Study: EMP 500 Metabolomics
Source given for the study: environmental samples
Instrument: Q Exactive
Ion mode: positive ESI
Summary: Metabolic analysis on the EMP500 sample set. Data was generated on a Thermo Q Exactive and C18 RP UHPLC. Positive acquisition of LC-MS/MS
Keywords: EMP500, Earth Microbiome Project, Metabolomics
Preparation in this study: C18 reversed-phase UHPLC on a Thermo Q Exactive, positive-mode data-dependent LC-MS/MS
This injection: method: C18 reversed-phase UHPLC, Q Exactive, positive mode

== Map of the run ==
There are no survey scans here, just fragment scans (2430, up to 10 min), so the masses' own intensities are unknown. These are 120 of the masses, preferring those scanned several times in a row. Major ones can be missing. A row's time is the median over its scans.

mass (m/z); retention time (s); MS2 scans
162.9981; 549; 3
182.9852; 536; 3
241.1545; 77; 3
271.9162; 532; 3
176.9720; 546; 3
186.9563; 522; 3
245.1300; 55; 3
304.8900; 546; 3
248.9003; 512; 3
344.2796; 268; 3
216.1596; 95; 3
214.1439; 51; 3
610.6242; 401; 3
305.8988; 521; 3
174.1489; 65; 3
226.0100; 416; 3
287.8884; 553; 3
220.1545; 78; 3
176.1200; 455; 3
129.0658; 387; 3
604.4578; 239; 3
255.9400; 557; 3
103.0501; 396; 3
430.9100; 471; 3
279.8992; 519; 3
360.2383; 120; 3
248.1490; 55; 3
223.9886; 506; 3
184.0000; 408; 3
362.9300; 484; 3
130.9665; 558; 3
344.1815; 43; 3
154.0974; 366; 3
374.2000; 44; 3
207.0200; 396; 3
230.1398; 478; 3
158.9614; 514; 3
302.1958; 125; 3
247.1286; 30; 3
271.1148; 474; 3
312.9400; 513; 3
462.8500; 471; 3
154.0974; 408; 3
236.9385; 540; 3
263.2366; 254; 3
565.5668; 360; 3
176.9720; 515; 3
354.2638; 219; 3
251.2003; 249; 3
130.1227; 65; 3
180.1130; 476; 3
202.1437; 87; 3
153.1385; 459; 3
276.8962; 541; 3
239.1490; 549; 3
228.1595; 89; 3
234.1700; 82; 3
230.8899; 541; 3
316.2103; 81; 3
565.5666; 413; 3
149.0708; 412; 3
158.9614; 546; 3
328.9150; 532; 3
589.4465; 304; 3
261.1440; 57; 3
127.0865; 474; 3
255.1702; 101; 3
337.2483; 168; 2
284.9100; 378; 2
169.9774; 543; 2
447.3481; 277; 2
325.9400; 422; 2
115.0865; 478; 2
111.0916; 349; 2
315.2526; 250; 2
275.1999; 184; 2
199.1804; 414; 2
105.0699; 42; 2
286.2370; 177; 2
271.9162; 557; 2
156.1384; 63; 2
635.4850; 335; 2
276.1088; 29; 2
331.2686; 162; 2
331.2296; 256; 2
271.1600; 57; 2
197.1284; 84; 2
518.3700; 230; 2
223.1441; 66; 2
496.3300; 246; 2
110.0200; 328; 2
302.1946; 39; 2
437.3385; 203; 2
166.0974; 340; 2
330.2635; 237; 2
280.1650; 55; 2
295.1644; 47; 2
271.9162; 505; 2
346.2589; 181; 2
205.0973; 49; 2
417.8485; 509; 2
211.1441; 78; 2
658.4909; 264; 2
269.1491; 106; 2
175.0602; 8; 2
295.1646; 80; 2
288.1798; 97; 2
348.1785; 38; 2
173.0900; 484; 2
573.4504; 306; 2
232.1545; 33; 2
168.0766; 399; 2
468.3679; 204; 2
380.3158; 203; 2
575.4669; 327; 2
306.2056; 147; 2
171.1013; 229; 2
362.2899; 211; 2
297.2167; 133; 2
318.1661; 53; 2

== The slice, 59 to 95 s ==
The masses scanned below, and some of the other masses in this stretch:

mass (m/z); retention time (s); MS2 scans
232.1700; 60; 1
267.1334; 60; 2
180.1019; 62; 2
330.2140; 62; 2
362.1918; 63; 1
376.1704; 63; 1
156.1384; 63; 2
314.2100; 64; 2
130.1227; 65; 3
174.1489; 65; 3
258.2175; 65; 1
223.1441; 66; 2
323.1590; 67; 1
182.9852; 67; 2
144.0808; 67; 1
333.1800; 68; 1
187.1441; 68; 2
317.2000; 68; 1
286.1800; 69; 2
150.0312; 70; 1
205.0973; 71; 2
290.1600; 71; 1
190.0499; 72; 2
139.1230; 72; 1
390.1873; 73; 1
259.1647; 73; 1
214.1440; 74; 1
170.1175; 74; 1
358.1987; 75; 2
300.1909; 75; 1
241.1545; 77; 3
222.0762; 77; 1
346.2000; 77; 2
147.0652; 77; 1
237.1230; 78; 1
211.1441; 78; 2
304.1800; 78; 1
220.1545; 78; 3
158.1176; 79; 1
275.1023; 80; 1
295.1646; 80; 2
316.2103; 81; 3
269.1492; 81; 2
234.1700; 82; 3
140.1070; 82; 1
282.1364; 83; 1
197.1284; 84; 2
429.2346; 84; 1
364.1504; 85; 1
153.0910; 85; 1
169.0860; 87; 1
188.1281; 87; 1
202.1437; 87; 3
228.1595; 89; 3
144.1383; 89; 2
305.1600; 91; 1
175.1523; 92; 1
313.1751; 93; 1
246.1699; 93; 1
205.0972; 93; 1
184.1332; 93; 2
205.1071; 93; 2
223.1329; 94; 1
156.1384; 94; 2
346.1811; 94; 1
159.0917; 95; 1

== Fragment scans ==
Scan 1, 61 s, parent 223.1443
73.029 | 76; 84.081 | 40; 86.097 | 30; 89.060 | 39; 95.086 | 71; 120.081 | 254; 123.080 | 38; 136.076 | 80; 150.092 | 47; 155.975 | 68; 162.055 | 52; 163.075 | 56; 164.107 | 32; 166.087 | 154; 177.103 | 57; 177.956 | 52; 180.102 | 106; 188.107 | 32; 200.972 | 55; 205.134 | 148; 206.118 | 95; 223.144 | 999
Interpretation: Ion formula probably C12H19N2O2+. Estimated probability 0.85.
Annotated peaks:
73.029: C3H5O2+
84.081: C5H10N+
86.097: C5H12N+
95.086: C7H11+
120.081: C8H10N+
123.080: C8H11O+
136.076: C8H10NO+ loss of C4H9NO
150.092: C9H12NO+ loss of C3H7NO
163.075: C10H11O2+ loss of C2H8N2
164.107: C10H14NO+ loss of C2H5NO
166.087: C9H12NO2+ loss of C3H7N
177.103: C10H13N2O+ loss of C2H6O
180.102: C10H14NO2+ loss of C2H5N
188.107: C12H14NO+ loss of H2O + NH3
205.134: C12H17N2O+ loss of H2O
206.118: C12H16NO2+ loss of NH3
223.144: C12H19N2O2+ precursor

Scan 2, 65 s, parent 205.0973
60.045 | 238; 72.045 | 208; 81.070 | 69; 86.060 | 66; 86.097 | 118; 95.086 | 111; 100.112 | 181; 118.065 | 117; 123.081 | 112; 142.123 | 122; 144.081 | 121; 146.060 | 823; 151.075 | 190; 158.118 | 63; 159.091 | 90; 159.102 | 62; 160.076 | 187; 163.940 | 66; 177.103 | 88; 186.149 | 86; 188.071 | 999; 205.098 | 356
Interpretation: Ion C11H13N2O2+, likely [M+H]+ of C11H12N2O2; structure open. Estimated probability 1.00.
Ranked candidates for C11H12N2O2 [M+H]+:
Tryptophan, NC(Cc1c[nH]c2ccccc12)C(=O)O, p=23%
2-(1H-indol-3-ylmethylamino)acetic acid, O=C(O)CNCc1c[nH]c2ccccc12, p=7%
other, p=70%
Annotated peaks:
60.045: C2H6NO+
72.045: C3H6NO+
81.070: C6H9+
86.060: C4H8NO+
95.086: C7H11+
118.065: C8H8N+ loss of C3H5NO2
123.081: C8H11O+ loss of C3H2N2O
144.081: C10H10N+ loss of CH3NO2
146.060: C9H8NO+ loss of C2H5NO
151.075: C9H11O2+ loss of C2H2N2
160.076: C10H10NO+ loss of CH3NO
177.103: C10H13N2O+ loss of CO
188.071: C11H10NO2+ loss of NH3
205.098: C11H13N2O2+ precursor

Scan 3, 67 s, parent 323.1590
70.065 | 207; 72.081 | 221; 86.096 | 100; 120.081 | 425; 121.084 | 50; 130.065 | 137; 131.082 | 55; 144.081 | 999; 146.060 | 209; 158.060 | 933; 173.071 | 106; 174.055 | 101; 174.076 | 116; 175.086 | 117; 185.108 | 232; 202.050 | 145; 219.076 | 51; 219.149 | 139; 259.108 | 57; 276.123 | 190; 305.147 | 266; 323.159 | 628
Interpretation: Ion formula probably C16H23N2O5+. Estimated probability 0.72.
Annotated peaks:
70.065: C4H8N+
72.081: C4H10N+
86.096: C5H12N+
120.081: C8H10N+
130.065: C9H8N+
131.082: C5H11N2O2+
144.081: C10H10N+
146.060: C9H8NO+
158.060: C10H8NO+
173.071: C10H9N2O+
174.055: C10H8NO2+
174.076: C7H12NO4+
175.086: C10H11N2O+
185.108: C12H13N2+
219.076: C11H11N2O3+
219.149: C13H19N2O+
259.108: C14H15N2O3+
276.123: C15H18NO4+ loss of CH5NO
323.159: C16H23N2O5+ precursor

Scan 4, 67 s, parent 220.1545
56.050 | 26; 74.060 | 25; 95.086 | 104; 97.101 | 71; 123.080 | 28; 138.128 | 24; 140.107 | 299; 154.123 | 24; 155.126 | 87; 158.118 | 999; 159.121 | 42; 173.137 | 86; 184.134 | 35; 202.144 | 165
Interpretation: Composition C10H22NO4+; not identified further. Estimated probability 1.00.
Annotated peaks:
95.086: C7H11+
97.101: C7H13+
140.107: C8H14NO+
158.118: C8H16NO2+ loss of C2H6O2
202.144: C10H20NO3+ loss of H2O

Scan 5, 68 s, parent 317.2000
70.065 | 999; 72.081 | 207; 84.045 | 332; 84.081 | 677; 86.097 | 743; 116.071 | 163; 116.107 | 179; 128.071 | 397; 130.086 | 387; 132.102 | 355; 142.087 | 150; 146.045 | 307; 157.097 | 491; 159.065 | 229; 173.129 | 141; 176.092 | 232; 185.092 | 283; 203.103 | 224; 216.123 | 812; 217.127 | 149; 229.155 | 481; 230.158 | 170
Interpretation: Low-mass fragments fit 142.087 C7H12NO2+, 132.102 C6H14NO2+, 130.086 C6H12NO2+, 128.071 C6H10NO2+, 116.071 C5H10NO2+, 86.097 C5H12N+, 84.081 C5H10N+, 84.045 C4H6NO+, 72.081 C4H10N+, 70.065 C4H8N+.

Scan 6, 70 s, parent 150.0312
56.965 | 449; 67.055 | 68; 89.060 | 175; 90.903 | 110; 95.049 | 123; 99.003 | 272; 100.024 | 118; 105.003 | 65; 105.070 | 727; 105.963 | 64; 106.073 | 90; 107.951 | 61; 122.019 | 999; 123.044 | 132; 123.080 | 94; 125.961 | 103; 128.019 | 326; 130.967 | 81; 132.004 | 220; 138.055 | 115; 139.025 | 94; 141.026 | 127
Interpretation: Low-mass fragments fit 89.060 C4H9O2+, 67.055 C5H7+.

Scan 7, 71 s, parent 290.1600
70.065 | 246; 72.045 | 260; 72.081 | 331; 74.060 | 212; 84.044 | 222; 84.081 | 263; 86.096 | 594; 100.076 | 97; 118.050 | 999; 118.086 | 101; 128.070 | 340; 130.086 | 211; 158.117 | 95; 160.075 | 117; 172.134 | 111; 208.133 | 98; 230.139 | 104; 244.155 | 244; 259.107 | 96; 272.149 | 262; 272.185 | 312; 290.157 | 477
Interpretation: Ion formula probably C13H24NO6+. Estimated probability 0.67.
Annotated peaks:
70.065: C4H8N+
72.045: C3H6NO+
72.081: C4H10N+
74.060: C3H8NO+
84.044: C4H6NO+
84.081: C5H10N+
86.096: C5H12N+
100.076: C5H10NO+
118.050: C4H8NO3+
118.086: C5H12NO2+
128.070: C6H10NO2+
130.086: C6H12NO2+
158.117: C8H16NO2+
160.075: C10H10NO+
172.134: C9H18NO2+
208.133: C12H18NO2+
230.139: C11H20NO4+ loss of C2H4O2
244.155: C12H22NO4+ loss of CH2O2
272.149: C13H22NO5+ loss of H2O
290.157: C13H24NO6+ precursor

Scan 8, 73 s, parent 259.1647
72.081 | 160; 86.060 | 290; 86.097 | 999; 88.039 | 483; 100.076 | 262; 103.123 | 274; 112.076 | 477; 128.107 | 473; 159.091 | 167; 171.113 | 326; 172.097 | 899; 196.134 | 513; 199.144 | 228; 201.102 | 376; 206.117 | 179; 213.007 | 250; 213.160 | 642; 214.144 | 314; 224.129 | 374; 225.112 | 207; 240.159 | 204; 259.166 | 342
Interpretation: Composition C12H23N2O4+; not identified further. Estimated probability 0.99.
Annotated peaks:
72.081: C4H10N+
86.060: C4H8NO+
86.097: C5H12N+
88.039: C3H6NO2+
100.076: C5H10NO+
103.123: C5H15N2+
112.076: C6H10NO+
128.107: C7H14NO+
159.091: C10H11N2+
171.113: C8H15N2O2+ loss of C4H8O2
172.097: C8H14NO3+ loss of C4H9NO
196.134: C11H18NO2+ loss of CH5NO2
199.144: C10H19N2O2+ loss of C2H4O2
206.117: C12H16NO2+ loss of 2 H2O + NH3
213.160: C11H21N2O2+ loss of CH2O2
214.144: C11H20NO3+ loss of CH3NO
224.129: C12H18NO3+ loss of H2O + NH3
259.166: C12H23N2O4+ precursor

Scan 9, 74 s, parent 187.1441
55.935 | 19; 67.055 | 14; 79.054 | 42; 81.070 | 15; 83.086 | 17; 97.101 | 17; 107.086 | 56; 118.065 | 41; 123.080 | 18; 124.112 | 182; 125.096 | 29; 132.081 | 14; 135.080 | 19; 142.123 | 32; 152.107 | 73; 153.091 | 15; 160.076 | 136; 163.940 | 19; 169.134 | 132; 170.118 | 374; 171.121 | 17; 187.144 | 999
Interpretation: Composition C9H19N2O2+; not identified further. Estimated probability 0.98.
Annotated peaks:
79.054: C6H7+
81.070: C6H9+
83.086: C6H11+
97.101: C7H13+ loss of C2H6N2O2
107.086: C8H11+
123.080: C8H11O+
124.112: C8H14N+ loss of CH5NO2
125.096: C8H13O+ loss of CH6N2O
142.123: C8H16NO+ loss of CH3NO
152.107: C9H14NO+ loss of H2O + NH3
169.134: C9H17N2O+ loss of H2O
170.118: C9H16NO2+ loss of NH3
187.144: C9H19N2O2+ precursor

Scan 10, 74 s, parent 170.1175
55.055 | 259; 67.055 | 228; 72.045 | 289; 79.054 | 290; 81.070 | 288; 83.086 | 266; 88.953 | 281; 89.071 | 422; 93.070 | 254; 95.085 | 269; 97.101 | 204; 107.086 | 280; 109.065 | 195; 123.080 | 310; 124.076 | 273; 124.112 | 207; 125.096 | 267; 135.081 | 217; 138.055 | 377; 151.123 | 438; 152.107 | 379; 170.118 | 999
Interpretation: Ion C9H16NO2+, likely [M+H]+ of C9H15NO2; structure open. Estimated probability 0.84.
Annotated peaks:
55.055: C4H7+
67.055: C5H7+
72.045: C3H6NO+ loss of C6H10O
79.054: C6H7+ loss of C3H9NO2
81.070: C6H9+ loss of C3H7NO2
83.086: C6H11+ loss of C3H5NO2
93.070: C7H9+ loss of C2H7NO2
95.085: C7H11+ loss of C2H5NO2
97.101: C7H13+ loss of C2H3NO2
107.086: C8H11+ loss of CH5NO2
109.065: C7H9O+ loss of C2H7NO
123.080: C8H11O+ loss of CH5NO
124.076: C7H10NO+ loss of C2H6O
124.112: C8H14N+ loss of CH2O2
125.096: C8H13O+ loss of CH3NO
135.081: C9H11O+ loss of H2O + NH3
152.107: C9H14NO+ loss of H2O
170.118: C9H16NO2+ precursor

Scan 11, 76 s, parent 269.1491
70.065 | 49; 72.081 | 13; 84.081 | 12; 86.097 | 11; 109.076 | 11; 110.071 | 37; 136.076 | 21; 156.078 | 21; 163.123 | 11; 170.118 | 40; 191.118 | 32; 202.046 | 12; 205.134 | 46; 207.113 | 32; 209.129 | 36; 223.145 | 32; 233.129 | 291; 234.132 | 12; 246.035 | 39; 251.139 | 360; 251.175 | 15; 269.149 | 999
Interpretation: Ion C13H21N2O4+, likely [M+H]+ of C13H20N2O4; structure open. Estimated probability 0.79.
Annotated peaks:
70.065: C4H8N+
136.076: C8H10NO+
170.118: C9H16NO2+ loss of C4H5NO2
191.118: C11H15N2O+ loss of C2H6O3
205.134: C12H17N2O+ loss of CH2O2 + H2O
207.113: C11H15N2O2+ loss of C2H6O2
209.129: C11H17N2O2+ loss of C2H4O2
223.145: C12H19N2O2+ loss of CH2O2
233.129: C13H17N2O2+ loss of 2 H2O
251.139: C13H19N2O3+ loss of H2O
269.149: C13H21N2O4+ precursor

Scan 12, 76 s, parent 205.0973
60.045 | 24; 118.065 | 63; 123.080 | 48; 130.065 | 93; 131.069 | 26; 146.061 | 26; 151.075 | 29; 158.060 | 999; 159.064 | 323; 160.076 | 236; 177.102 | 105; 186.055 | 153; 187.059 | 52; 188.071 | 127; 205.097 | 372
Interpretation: Composition C11H13N2O2+; not identified further. Estimated probability 0.98.
Annotated peaks:
118.065: C8H8N+ loss of C3H5NO2
123.080: C8H11O+ loss of C3H2N2O
130.065: C9H8N+ loss of C2H5NO2
158.060: C10H8NO+ loss of CH5NO
160.076: C10H10NO+ loss of CH3NO
177.102: C10H13N2O+ loss of CO
188.071: C11H10NO2+ loss of NH3
205.097: C11H13N2O2+ precursor

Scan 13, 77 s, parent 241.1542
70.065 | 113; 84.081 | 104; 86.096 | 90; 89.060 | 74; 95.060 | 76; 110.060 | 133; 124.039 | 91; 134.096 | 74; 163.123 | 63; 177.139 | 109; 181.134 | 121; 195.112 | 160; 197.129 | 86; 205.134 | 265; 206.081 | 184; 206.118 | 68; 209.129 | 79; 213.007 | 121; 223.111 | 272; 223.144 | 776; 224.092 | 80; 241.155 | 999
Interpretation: Composition C12H21N2O3+; not identified further. Estimated probability 0.99.
Annotated peaks:
70.065: C4H8N+
84.081: C5H10N+
86.096: C5H12N+
95.060: C5H7N2+
110.060: C6H8NO+
124.039: C6H6NO2+
134.096: C9H12N+
163.123: C10H15N2+ loss of C2H6O3
177.139: C11H17N2+ loss of CH2O2 + H2O
181.134: C10H17N2O+ loss of C2H4O2
195.112: C10H15N2O2+ loss of C2H6O
197.129: C10H17N2O2+ loss of C2H4O
205.134: C12H17N2O+ loss of 2 H2O
206.118: C12H16NO2+ loss of H2O + NH3
209.129: C11H17N2O2+ loss of CH4O
223.144: C12H19N2O2+ loss of H2O
241.155: C12H21N2O3+ precursor

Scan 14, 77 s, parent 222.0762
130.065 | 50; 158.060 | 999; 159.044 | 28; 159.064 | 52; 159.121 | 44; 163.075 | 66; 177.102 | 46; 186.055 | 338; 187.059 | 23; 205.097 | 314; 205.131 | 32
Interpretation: Ion formula probably C11H12NO4+. Estimated probability 0.80.
Ranked candidates for C11H11NO4 [M+H]+:
2-hydroxy-3-(6-hydroxy-1H-indol-3-yl)propanoic acid, O=C(O)C(O)Cc1c[nH]c2cc(O)ccc12, p=6%
2-(1,3-dihydroxypropan-2-yl)isoindole-1,3-dione, O=C1c2ccccc2C(=O)N1C(CO)CO, p=4%
Cc1[nH]c(=O)c2c(O)cc(O)cc2c1CO (in silico), p=3%
other, p=87%
Annotated peaks:
130.065: C9H8N+ loss of C2H4O4
158.060: C10H8NO+ loss of CH2O2 + H2O
163.075: C10H11O2+ loss of CHNO2
186.055: C11H8NO2+ loss of 2 H2O

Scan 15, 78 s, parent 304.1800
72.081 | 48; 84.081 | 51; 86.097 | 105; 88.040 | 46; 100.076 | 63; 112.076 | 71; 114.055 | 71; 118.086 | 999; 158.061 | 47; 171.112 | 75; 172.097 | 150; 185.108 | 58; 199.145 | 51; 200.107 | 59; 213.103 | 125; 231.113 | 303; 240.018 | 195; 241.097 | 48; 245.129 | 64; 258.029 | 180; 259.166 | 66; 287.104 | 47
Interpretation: Low-mass fragments fit 118.086 C5H12NO2+, 114.055 C5H8NO2+, 112.076 C6H10NO+, 86.097 C5H12N+, 84.081 C5H10N+.

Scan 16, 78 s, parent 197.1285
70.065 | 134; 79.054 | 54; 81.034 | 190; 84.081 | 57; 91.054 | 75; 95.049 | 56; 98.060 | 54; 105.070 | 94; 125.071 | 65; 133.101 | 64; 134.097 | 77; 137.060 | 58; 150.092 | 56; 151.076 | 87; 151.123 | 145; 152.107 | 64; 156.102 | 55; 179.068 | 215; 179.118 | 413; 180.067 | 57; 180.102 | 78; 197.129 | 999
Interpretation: Composition C10H17N2O2+; not identified further. Possibly formed in the source. Estimated probability 1.00.
Annotated peaks:
70.065: C4H8N+
79.054: C6H7+
81.034: C5H5O+
84.081: C5H10N+
91.054: C7H7+
95.049: C6H7O+
98.060: C5H8NO+ loss of C5H9NO
105.070: C8H9+ loss of C2H8N2O2
125.071: C6H9N2O+ loss of C4H8O
134.097: C9H12N+ loss of CH5NO2
137.060: C8H9O2+ loss of C2H8N2
150.092: C9H12NO+ loss of CH5NO
151.076: C9H11O2+ loss of CH6N2
151.123: C9H15N2+ loss of CH2O2
152.107: C9H14NO+ loss of CH3NO
156.102: C8H14NO2+ loss of C2H3N
179.118: C10H15N2O+ loss of H2O
180.102: C10H14NO2+ loss of NH3
197.129: C10H17N2O2+ precursor

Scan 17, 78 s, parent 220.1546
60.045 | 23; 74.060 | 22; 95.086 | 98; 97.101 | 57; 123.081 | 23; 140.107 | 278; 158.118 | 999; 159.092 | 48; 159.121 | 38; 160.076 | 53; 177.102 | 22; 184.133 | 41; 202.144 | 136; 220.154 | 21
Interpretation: Composition C10H22NO4+; not identified further. Estimated probability 1.00.
Annotated peaks:
95.086: C7H11+
97.101: C7H13+
140.107: C8H14NO+
158.118: C8H16NO2+ loss of C2H6O2
184.133: C10H18NO2+ loss of 2 H2O
202.144: C10H20NO3+ loss of H2O
220.154: C10H22NO4+ precursor

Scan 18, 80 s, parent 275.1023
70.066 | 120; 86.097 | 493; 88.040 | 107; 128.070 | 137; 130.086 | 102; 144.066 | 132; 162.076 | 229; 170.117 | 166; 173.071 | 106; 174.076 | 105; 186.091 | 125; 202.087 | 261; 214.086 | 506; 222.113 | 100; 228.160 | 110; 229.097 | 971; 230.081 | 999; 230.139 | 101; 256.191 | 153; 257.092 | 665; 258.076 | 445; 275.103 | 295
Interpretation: Composition C14H15N2O4+; not identified further. Estimated probability 1.00.
Annotated peaks:
70.066: C4H8N+
88.040: C3H6NO2+
128.070: C6H10NO2+
144.066: C6H10NO3+
173.071: C10H9N2O+
186.091: C12H12NO+ loss of C2H3NO3
202.087: C12H12NO2+ loss of C2H3NO2
214.086: C13H12NO2+ loss of CH3NO2
229.097: C13H13N2O2+ loss of CH2O2
230.081: C13H12NO3+ loss of CH3NO
257.092: C14H13N2O3+ loss of H2O
258.076: C14H12NO4+ loss of NH3
275.103: C14H15N2O4+ precursor

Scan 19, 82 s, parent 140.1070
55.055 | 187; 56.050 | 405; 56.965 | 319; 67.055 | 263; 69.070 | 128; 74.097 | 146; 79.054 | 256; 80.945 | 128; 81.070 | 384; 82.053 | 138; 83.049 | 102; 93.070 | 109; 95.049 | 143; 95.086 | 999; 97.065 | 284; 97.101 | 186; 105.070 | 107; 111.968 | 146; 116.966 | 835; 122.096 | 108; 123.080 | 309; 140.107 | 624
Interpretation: Composition C8H14NO+; not identified further. Estimated probability 0.93.
Annotated peaks:
55.055: C4H7+ loss of C4H7NO
56.050: C3H6N+ loss of C5H8O
67.055: C5H7+ loss of C3H7NO
69.070: C5H9+ loss of C3H5NO
74.097: C4H12N+ loss of C4H2O
79.054: C6H7+ loss of C2H7NO
81.070: C6H9+ loss of C2H5NO
83.049: C5H7O+ loss of C3H7N
93.070: C7H9+ loss of CH5NO
95.049: C6H7O+ loss of C2H7N
95.086: C7H11+ loss of CH3NO
97.065: C6H9O+ loss of C2H5N
97.101: C7H13+ loss of HNCO
105.070: C8H9+ loss of H2O + NH3
122.096: C8H12N+ loss of H2O
123.080: C8H11O+ loss of NH3
140.107: C8H14NO+ precursor

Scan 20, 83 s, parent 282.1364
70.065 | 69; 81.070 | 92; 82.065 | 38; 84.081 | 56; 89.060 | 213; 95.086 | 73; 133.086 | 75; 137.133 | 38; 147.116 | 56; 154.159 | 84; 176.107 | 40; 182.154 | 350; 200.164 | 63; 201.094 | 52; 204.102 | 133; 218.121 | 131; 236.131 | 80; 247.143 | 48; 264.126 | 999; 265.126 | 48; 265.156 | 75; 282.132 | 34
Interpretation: Neutral losses: H2O to 264.126, CH2O2 + H2O to 218.121. Ranked ion formulas (unconfirmed): C11H24NO5S+, score 0.83; C14H21ClN3O+, score 0.11. If right, neutral C11H23NO5S, [M+H]+. Assuming C11H24NO5S+: assigned ions: 264.126 C11H22NO4S+, 236.131 C10H22NO3S+, 218.121 C10H20NO2S+, 201.094 C10H17O2S+, 200.164 C11H22NO2+, 182.154 C11H20NO+, 154.159 C10H20N+, 147.116 C11H15+, 133.086 C6H13O3+, 95.086 C7H11+, 89.060 C4H9O2+, 84.081 C5H10N+, 81.070 C6H9+, 70.065 C4H8N+.

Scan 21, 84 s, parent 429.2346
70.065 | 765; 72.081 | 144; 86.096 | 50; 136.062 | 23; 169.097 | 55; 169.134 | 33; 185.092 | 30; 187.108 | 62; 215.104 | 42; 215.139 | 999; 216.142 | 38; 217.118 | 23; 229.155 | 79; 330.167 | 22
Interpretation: Ion C19H33N4O7+, likely [M+H]+ of C19H32N4O7; structure open. Estimated probability 1.00. Class: Polypeptides.
Ranked candidates for C19H32N4O7 [M+H]+:
CC(C)C(N)C(=O)NC(CC(=O)O)C(=O)N1CCCC1C(=O)NC(C(=O)O)C(C)C (in silico), p=22%
other, p=78%
Annotated peaks:
70.065: C4H8N+
72.081: C4H10N+
86.096: C5H12N+
169.097: C8H13N2O2+
187.108: C8H15N2O3+
215.104: C9H15N2O4+
215.139: C10H19N2O3+
229.155: C11H21N2O3+

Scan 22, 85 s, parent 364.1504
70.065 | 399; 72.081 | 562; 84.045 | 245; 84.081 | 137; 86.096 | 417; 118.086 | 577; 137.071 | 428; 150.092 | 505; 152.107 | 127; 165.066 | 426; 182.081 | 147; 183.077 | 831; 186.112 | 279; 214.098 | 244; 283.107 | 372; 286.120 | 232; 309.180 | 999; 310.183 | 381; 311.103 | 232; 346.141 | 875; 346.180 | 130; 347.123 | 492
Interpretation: Ion formula probably C17H22N3O6+. Estimated probability 0.57.
Annotated peaks:
70.065: C4H8N+
72.081: C4H10N+
84.045: C4H6NO+
84.081: C5H10N+
86.096: C5H12N+
118.086: C5H12NO2+
137.071: C7H9N2O+
150.092: C9H12NO+
152.107: C9H14NO+
165.066: C8H9N2O2+
182.081: C9H12NO3+
183.077: C8H11N2O3+
186.112: C9H16NO3+
214.098: C12H12N3O+
283.107: C16H15N2O3+
311.103: C17H15N2O4+ loss of 2 H2O + NH3
346.141: C17H20N3O5+ loss of H2O
347.123: C17H19N2O6+ loss of NH3

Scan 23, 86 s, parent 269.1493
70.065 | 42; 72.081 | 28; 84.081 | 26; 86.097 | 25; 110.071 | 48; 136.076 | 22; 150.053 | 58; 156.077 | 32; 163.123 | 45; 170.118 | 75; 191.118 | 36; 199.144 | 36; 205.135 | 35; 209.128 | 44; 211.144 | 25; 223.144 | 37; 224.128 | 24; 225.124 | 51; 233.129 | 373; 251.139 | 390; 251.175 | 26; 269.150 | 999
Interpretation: Ion C13H21N2O4+, likely [M+H]+ of C13H20N2O4; structure open. Estimated probability 0.79.
Annotated peaks:
70.065: C4H8N+
72.081: C4H10N+
84.081: C5H10N+
86.097: C5H12N+
136.076: C8H10NO+
163.123: C10H15N2+
170.118: C9H16NO2+ loss of C4H5NO2
191.118: C11H15N2O+ loss of C2H6O3
199.144: C10H19N2O2+ loss of C3H2O2
205.135: C12H17N2O+ loss of CH2O2 + H2O
209.128: C11H17N2O2+ loss of C2H4O2
211.144: C11H19N2O2+ loss of C2H2O2
223.144: C12H19N2O2+ loss of CH2O2
224.128: C12H18NO3+ loss of CH3NO
225.124: C11H17N2O3+ loss of C2H4O
233.129: C13H17N2O2+ loss of 2 H2O
251.139: C13H19N2O3+ loss of H2O
269.150: C13H21N2O4+ precursor

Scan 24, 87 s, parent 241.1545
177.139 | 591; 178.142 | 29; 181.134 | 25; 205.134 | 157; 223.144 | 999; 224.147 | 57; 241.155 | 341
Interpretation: Composition C12H21N2O3+; not identified further. Estimated probability 0.99.
Annotated peaks:
177.139: C11H17N2+ loss of CH2O2 + H2O
205.134: C12H17N2O+ loss of 2 H2O
223.144: C12H19N2O2+ loss of H2O
241.155: C12H21N2O3+ precursor

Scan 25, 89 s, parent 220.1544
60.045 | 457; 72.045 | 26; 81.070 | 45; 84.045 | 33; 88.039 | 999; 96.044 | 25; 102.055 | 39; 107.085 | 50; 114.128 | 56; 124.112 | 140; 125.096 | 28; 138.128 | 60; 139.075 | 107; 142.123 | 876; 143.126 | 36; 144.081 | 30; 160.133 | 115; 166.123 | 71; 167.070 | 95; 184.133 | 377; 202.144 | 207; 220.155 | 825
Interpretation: Composition C10H22NO4+; not identified further. Estimated probability 1.00.
Annotated peaks:
60.045: C2H6NO+
81.070: C6H9+
88.039: C3H6NO2+
107.085: C8H11+
114.128: C7H16N+
124.112: C8H14N+
138.128: C9H16N+
139.075: C8H11O2+
142.123: C8H16NO+ loss of C2H6O3
160.133: C8H18NO2+ loss of C2H4O2
166.123: C10H16NO+ loss of 3 H2O
184.133: C10H18NO2+ loss of 2 H2O
202.144: C10H20NO3+ loss of H2O
220.155: C10H22NO4+ precursor

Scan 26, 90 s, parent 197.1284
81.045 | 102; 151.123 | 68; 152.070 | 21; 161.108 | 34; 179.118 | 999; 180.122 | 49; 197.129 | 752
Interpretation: Ion C10H17N2O2+, likely [M+H]+ of C10H16N2O2; structure open. Estimated probability 0.96.
Ranked candidates for C10H16N2O2 [M+H]+:
7-(1H-imidazol-5-yl)heptanoic acid, O=C(O)CCCCCCc1cnc[nH]1, p=18%
7-(1H-imidazol-2-yl)heptanoic acid, O=C(O)CCCCCCc1ncc[nH]1, p=4%
other, p=78%
Annotated peaks:
81.045: C4H5N2+
151.123: C9H15N2+ loss of CH2O2
179.118: C10H15N2O+ loss of H2O
197.129: C10H17N2O2+ precursor

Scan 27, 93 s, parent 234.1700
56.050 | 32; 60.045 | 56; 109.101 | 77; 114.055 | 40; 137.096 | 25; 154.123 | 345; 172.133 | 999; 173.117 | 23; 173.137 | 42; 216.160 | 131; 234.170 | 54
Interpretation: Composition C11H24NO4+; not identified further. Estimated probability 0.99.
Annotated peaks:
60.045: C2H6NO+
109.101: C8H13+
154.123: C9H16NO+
172.133: C9H18NO2+ loss of C2H6O2
216.160: C11H22NO3+ loss of H2O
234.170: C11H24NO4+ precursor

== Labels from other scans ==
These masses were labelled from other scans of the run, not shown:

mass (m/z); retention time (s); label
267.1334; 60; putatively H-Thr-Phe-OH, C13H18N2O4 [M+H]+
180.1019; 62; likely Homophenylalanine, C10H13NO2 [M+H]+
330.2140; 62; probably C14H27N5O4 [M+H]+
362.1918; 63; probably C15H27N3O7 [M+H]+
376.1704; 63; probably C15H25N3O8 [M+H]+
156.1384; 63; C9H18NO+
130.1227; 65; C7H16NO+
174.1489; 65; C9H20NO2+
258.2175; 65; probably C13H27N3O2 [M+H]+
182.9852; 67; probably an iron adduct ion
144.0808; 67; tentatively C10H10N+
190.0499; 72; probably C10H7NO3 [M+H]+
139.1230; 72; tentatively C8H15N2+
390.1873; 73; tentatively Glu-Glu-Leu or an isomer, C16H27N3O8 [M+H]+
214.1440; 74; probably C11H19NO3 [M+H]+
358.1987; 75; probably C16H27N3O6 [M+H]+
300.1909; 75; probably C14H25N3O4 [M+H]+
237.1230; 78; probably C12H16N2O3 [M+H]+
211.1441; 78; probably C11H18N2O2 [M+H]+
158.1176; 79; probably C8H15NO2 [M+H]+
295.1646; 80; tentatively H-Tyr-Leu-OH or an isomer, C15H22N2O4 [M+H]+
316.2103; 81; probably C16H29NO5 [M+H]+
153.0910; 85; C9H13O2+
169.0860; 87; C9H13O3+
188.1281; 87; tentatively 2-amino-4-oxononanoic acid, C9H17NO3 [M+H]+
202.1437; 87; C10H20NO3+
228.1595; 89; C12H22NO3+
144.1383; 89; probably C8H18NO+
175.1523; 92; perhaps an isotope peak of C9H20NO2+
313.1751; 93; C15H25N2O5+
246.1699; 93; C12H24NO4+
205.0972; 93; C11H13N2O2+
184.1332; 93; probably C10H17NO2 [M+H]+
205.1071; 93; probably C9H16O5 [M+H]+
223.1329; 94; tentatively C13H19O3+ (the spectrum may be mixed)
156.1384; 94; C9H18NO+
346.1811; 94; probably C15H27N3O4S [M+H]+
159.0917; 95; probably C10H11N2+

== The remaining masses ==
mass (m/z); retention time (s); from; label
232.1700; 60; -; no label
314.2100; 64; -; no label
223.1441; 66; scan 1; tentatively C12H19N2O2+
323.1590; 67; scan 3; tentatively C16H23N2O5+
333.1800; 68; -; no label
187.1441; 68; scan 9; C9H19N2O2+
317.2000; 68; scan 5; no label
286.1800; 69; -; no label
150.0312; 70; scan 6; no label
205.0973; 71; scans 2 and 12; probably C11H12N2O2 [M+H]+
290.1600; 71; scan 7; tentatively C13H24NO6+
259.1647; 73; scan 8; C12H23N2O4+
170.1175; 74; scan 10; probably C9H15NO2 [M+H]+
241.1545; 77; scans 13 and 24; C12H21N2O3+
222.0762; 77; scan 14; tentatively C11H12NO4+
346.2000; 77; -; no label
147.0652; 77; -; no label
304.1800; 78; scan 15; no label
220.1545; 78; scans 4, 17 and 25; C10H22NO4+
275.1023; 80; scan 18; C14H15N2O4+
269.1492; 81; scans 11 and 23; probably C13H20N2O4 [M+H]+
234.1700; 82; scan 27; C11H24NO4+
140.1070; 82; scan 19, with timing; probably [M+H-H2O]+ of the molecule that gives 158.1176 (C8H15NO2)
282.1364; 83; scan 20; no label
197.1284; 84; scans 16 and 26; probably C10H16N2O2 [M+H]+
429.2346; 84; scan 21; probably C19H32N4O7 [M+H]+
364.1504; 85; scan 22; tentatively C17H22N3O6+
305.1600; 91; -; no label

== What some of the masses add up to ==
- At 79 s, 2 masses probably come from one molecule, C8H15NO2: 158.1176 [M+H]+ and 140.1070 [M+H-H2O]+.